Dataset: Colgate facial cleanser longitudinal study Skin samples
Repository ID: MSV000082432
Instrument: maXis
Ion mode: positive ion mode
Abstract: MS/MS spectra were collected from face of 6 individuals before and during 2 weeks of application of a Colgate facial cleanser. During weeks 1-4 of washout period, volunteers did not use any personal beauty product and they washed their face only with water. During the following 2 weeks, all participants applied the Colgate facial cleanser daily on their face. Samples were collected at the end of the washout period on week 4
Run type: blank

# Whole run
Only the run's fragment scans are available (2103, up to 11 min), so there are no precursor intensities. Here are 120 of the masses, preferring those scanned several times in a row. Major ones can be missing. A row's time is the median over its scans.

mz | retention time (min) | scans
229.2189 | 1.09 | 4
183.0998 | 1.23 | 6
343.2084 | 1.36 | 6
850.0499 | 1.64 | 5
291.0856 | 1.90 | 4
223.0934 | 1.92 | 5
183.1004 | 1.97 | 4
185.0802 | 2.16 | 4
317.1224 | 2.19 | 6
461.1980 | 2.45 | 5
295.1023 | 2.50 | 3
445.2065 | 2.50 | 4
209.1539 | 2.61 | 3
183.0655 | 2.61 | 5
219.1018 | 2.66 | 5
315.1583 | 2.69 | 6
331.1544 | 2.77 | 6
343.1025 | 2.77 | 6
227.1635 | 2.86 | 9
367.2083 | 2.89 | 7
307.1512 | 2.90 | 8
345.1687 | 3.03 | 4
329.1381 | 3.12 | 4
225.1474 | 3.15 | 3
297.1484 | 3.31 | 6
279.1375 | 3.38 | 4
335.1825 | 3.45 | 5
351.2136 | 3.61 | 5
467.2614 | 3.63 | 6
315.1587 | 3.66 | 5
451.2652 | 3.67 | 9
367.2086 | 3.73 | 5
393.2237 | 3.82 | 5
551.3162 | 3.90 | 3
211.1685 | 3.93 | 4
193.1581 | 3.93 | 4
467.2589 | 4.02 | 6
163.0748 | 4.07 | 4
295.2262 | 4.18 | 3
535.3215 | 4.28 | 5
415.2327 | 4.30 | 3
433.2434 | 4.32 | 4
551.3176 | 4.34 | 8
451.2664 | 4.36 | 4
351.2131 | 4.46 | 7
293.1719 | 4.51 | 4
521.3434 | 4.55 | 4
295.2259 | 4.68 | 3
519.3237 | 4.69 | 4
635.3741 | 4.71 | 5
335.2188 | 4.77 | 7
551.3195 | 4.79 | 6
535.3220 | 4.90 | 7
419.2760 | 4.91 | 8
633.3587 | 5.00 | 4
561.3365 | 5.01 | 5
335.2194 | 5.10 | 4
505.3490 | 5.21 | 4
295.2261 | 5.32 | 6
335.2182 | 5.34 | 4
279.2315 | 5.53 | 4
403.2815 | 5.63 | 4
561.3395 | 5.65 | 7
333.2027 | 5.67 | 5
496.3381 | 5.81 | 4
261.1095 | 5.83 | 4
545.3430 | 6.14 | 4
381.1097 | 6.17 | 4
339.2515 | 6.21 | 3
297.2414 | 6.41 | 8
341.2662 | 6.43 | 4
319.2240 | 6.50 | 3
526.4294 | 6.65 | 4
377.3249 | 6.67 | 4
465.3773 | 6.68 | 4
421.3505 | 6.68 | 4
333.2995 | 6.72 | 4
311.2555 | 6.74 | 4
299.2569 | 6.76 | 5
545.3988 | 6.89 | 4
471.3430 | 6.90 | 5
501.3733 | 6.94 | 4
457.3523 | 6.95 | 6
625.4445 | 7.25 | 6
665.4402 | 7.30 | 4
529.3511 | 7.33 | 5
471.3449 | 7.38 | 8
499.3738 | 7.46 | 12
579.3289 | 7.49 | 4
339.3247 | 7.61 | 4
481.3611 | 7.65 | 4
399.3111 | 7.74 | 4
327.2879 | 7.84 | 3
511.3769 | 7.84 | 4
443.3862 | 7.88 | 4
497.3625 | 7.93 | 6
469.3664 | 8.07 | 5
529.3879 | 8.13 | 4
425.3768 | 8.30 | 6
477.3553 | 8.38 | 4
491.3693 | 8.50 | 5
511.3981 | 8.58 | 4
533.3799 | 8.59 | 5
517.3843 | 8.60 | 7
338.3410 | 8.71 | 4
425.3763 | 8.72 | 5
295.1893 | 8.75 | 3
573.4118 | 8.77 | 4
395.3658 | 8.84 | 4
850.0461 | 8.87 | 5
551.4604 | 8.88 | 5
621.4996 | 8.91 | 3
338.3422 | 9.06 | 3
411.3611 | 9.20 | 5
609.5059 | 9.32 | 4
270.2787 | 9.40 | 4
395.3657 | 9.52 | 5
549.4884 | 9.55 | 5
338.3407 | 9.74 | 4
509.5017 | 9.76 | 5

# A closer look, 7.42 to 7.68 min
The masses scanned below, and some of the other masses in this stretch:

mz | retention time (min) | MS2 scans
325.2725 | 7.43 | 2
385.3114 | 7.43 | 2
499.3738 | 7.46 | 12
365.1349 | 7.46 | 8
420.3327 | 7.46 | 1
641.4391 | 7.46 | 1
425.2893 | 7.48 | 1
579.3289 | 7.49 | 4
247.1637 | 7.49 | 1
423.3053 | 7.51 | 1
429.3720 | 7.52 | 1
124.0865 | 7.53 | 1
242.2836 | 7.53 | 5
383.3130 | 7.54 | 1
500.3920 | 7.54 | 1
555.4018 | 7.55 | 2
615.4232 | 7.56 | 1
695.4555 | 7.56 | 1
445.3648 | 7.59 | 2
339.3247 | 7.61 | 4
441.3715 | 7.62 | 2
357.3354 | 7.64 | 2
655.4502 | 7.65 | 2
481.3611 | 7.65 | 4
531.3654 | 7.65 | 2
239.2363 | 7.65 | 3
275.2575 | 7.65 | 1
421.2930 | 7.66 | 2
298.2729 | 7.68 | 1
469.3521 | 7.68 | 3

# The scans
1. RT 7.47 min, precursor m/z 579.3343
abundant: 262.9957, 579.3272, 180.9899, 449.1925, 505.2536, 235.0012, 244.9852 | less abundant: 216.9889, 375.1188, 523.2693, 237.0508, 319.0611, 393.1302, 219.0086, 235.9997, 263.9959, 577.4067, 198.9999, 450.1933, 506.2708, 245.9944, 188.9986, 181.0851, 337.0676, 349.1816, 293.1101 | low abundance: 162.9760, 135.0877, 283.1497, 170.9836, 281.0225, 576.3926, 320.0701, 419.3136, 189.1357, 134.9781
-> Tentative composition C28H52O10P+.
Peaks:
- 180.9899: C4H6O6P+
- 181.0851: C10H13O3+
- 198.9999: C4H8O7P+
- 216.9889: C7H6O6P+
- 237.0508: C8H14O6P+
- 244.9852: C8H6O7P+
- 337.0676: C12H18O9P+
- 393.1302: C16H26O9P+
- 449.1925: C20H34O9P+
- 505.2536: C24H42O9P+ (C4H10O lost)
- 523.2693: C24H44O10P+ (C4H8 lost)
- 579.3272: precursor

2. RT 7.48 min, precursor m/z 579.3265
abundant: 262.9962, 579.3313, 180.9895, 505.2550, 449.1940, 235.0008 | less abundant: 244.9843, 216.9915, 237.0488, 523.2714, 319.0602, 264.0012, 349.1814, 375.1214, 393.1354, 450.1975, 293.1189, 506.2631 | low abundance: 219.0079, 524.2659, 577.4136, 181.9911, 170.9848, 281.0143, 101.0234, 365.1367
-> Tentative composition C28H52O10P+.
Peaks:
- 180.9895: C4H6O6P+
- 244.9843: C8H6O7P+
- 293.1189: C19H17O3+
- 449.1940: C20H34O9P+
- 505.2550: C24H42O9P+ (C4H10O lost)
- 579.3313: precursor

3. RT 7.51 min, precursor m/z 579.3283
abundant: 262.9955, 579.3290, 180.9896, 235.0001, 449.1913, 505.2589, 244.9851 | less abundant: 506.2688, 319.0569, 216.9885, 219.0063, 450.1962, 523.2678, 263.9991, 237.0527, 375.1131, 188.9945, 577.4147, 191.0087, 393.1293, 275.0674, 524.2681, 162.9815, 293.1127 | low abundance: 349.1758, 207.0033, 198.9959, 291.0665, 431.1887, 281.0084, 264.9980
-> Likely formula C28H51O10P ([M+H]+, ion C28H52O10P+).
Peaks:
- 180.9896: C4H6O6P+
- 188.9945: C6H6O5P+
- 191.0087: C6H8O5P+
- 207.0033: C6H8O6P+
- 216.9885: C7H6O6P+
- 235.0001: C7H8O7P+
- 244.9851: C8H6O7P+
- 275.0674: C11H16O6P+
- 293.1127: C12H22O6P+
- 349.1758: C16H30O6P+
- 393.1293: C16H26O9P+
- 449.1913: C20H34O9P+
- 505.2589: C24H42O9P+ (C4H10O lost)
- 523.2678: C24H44O10P+ (C4H8 lost)
- 579.3290: precursor
Candidates for C28H51O10P [M+H]+, with the chance of each:
- CCCCOC(=O)CC(C(=O)OCCCC)P(=O)(OCCCC)C(CC(=O)OCCCC)C(=O)OCCCC (in silico): 18%
- none of these: 82%

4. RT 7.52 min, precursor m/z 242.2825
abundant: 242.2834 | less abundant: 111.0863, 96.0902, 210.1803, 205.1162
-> Tentative composition C16H36N+. This scan alone may not settle the call.

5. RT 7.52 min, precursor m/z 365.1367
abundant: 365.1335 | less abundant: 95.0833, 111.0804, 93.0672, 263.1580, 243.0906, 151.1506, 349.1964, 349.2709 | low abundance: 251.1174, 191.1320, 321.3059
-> Tentative composition C20H22NaO5+. Another ion of the same compound would help confirm this.

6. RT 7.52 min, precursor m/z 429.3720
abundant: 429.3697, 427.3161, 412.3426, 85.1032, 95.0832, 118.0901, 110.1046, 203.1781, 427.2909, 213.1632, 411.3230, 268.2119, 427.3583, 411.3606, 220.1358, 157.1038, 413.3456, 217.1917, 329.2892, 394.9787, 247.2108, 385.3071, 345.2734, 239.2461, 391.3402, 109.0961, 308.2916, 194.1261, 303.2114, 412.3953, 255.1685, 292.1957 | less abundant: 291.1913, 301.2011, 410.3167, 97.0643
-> Tentative composition C29H49O2+. Much of the strong signal is not assigned to this ion.

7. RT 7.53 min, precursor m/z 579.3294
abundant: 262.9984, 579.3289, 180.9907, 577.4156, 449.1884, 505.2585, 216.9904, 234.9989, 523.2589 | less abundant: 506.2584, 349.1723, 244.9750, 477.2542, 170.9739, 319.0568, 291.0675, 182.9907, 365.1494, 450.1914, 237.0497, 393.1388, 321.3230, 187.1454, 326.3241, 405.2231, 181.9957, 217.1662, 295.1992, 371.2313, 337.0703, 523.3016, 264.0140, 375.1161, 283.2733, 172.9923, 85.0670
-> Tentative composition C28H52O10P+. This scan alone may not settle the call.

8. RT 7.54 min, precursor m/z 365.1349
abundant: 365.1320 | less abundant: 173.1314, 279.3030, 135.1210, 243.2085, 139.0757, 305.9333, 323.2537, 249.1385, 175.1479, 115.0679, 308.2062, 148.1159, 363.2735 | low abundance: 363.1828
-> Tentative composition C20H22NaO5+. Another ion of the same compound would help confirm this.

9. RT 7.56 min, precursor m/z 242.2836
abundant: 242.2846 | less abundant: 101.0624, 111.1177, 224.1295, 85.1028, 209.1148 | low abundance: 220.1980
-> Ion formula C16H36N+; adduct and structure open.

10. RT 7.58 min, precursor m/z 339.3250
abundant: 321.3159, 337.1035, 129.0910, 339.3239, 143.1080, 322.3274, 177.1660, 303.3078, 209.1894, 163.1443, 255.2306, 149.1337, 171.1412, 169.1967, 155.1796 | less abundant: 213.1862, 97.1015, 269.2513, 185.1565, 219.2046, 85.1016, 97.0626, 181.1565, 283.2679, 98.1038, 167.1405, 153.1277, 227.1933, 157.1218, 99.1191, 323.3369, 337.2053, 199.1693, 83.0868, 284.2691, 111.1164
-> A weak lead: FA 22:1, C22H42O2, [M+H]+.

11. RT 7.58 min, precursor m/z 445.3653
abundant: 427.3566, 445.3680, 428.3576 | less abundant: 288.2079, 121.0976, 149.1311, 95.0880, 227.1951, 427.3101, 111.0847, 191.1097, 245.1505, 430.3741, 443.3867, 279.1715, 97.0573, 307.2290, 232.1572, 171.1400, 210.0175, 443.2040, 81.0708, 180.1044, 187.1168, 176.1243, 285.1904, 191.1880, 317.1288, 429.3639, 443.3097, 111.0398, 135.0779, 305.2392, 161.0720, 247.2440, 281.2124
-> Tentative composition C29H49O3+. Much of the strong signal is not assigned to this ion.

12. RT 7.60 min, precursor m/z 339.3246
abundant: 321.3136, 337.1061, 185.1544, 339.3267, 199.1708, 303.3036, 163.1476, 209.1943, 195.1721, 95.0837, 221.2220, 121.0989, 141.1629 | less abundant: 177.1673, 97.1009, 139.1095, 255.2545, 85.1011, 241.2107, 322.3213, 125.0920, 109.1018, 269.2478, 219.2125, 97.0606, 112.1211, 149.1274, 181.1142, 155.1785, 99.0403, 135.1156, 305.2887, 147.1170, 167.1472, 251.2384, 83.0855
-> Ion formula C22H43O2+; adduct and structure open.

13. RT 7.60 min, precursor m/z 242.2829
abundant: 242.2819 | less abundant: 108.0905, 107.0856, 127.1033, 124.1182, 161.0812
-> Tentative composition C16H36N+. This scan alone may not settle the call.

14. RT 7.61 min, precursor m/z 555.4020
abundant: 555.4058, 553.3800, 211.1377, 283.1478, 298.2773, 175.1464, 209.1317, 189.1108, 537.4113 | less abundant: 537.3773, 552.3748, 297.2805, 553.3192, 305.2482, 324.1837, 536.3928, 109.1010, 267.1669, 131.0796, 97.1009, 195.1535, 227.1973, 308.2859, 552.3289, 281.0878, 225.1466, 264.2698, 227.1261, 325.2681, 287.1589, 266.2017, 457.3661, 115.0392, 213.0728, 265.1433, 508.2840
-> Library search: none. No confident formula. By mass alone: 115.0392 C5H7O3+, 109.1010 C8H13+, 97.1009 C7H13+.

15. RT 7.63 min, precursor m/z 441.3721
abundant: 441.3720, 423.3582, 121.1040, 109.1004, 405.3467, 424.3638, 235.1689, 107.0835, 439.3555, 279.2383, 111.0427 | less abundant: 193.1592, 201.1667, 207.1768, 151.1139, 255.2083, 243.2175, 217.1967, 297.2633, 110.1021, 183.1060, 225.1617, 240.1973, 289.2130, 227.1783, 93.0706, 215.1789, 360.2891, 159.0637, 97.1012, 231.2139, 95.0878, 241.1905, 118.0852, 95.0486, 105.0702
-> Ion formula C30H49O2+; adduct and structure open.

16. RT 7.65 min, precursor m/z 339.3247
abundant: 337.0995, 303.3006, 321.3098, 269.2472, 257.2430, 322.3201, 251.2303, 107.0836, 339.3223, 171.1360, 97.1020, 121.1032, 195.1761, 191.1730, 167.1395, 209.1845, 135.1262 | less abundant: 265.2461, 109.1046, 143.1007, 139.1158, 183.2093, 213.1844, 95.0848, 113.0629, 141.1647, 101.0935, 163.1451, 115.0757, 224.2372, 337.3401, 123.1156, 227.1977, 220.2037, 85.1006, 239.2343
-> Tentative composition C22H43O2+. Much of the strong signal is not assigned to this ion.

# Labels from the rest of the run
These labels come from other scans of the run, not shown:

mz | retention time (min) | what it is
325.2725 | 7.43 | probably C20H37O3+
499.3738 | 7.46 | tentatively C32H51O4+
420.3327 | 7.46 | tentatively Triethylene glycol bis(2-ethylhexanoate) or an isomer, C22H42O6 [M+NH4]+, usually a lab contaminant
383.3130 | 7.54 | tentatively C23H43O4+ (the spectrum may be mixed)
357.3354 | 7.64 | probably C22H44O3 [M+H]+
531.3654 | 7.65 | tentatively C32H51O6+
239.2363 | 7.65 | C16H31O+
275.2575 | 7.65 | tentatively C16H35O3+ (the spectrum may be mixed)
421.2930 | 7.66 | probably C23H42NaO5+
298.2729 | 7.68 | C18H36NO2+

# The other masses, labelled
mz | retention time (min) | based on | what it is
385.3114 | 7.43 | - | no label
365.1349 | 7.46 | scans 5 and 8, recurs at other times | tentatively C20H22NaO5+ (perhaps background, or a peak's tail)
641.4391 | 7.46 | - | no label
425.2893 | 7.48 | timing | probably [M+Na]+ of the molecule that gives 420.3327 (tentatively Triethylene glycol bis(2-ethylhexanoate) or an isomer), usually a lab contaminant
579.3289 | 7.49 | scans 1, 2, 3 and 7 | probably C28H51O10P [M+H]+
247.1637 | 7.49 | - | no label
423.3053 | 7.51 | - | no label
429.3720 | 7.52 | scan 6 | tentatively C29H49O2+ (the spectrum may be mixed)
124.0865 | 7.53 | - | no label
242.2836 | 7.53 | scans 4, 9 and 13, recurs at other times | tentatively C16H36N+ (perhaps background, or a peak's tail)
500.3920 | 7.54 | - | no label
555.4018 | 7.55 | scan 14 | no label
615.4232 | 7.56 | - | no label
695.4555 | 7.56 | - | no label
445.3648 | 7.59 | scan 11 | tentatively C29H49O3+ (the spectrum may be mixed)
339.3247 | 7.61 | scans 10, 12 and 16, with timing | tentatively FA 22:1, C22H42O2 [M+H]+, though it may just be [M+H-H2O]+ of the molecule that gives 357.3354 (C22H44O3)
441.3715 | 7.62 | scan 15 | probably C30H49O2+
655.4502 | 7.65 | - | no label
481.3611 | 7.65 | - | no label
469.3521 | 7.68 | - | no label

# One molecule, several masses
- At 7.46 min, 2 masses probably come from one molecule, tentatively Triethylene glycol bis(2-ethylhexanoate) or an isomer (C22H42O6), usually a lab contaminant: 420.3327 [M+NH4]+ and 425.2893 [M+Na]+.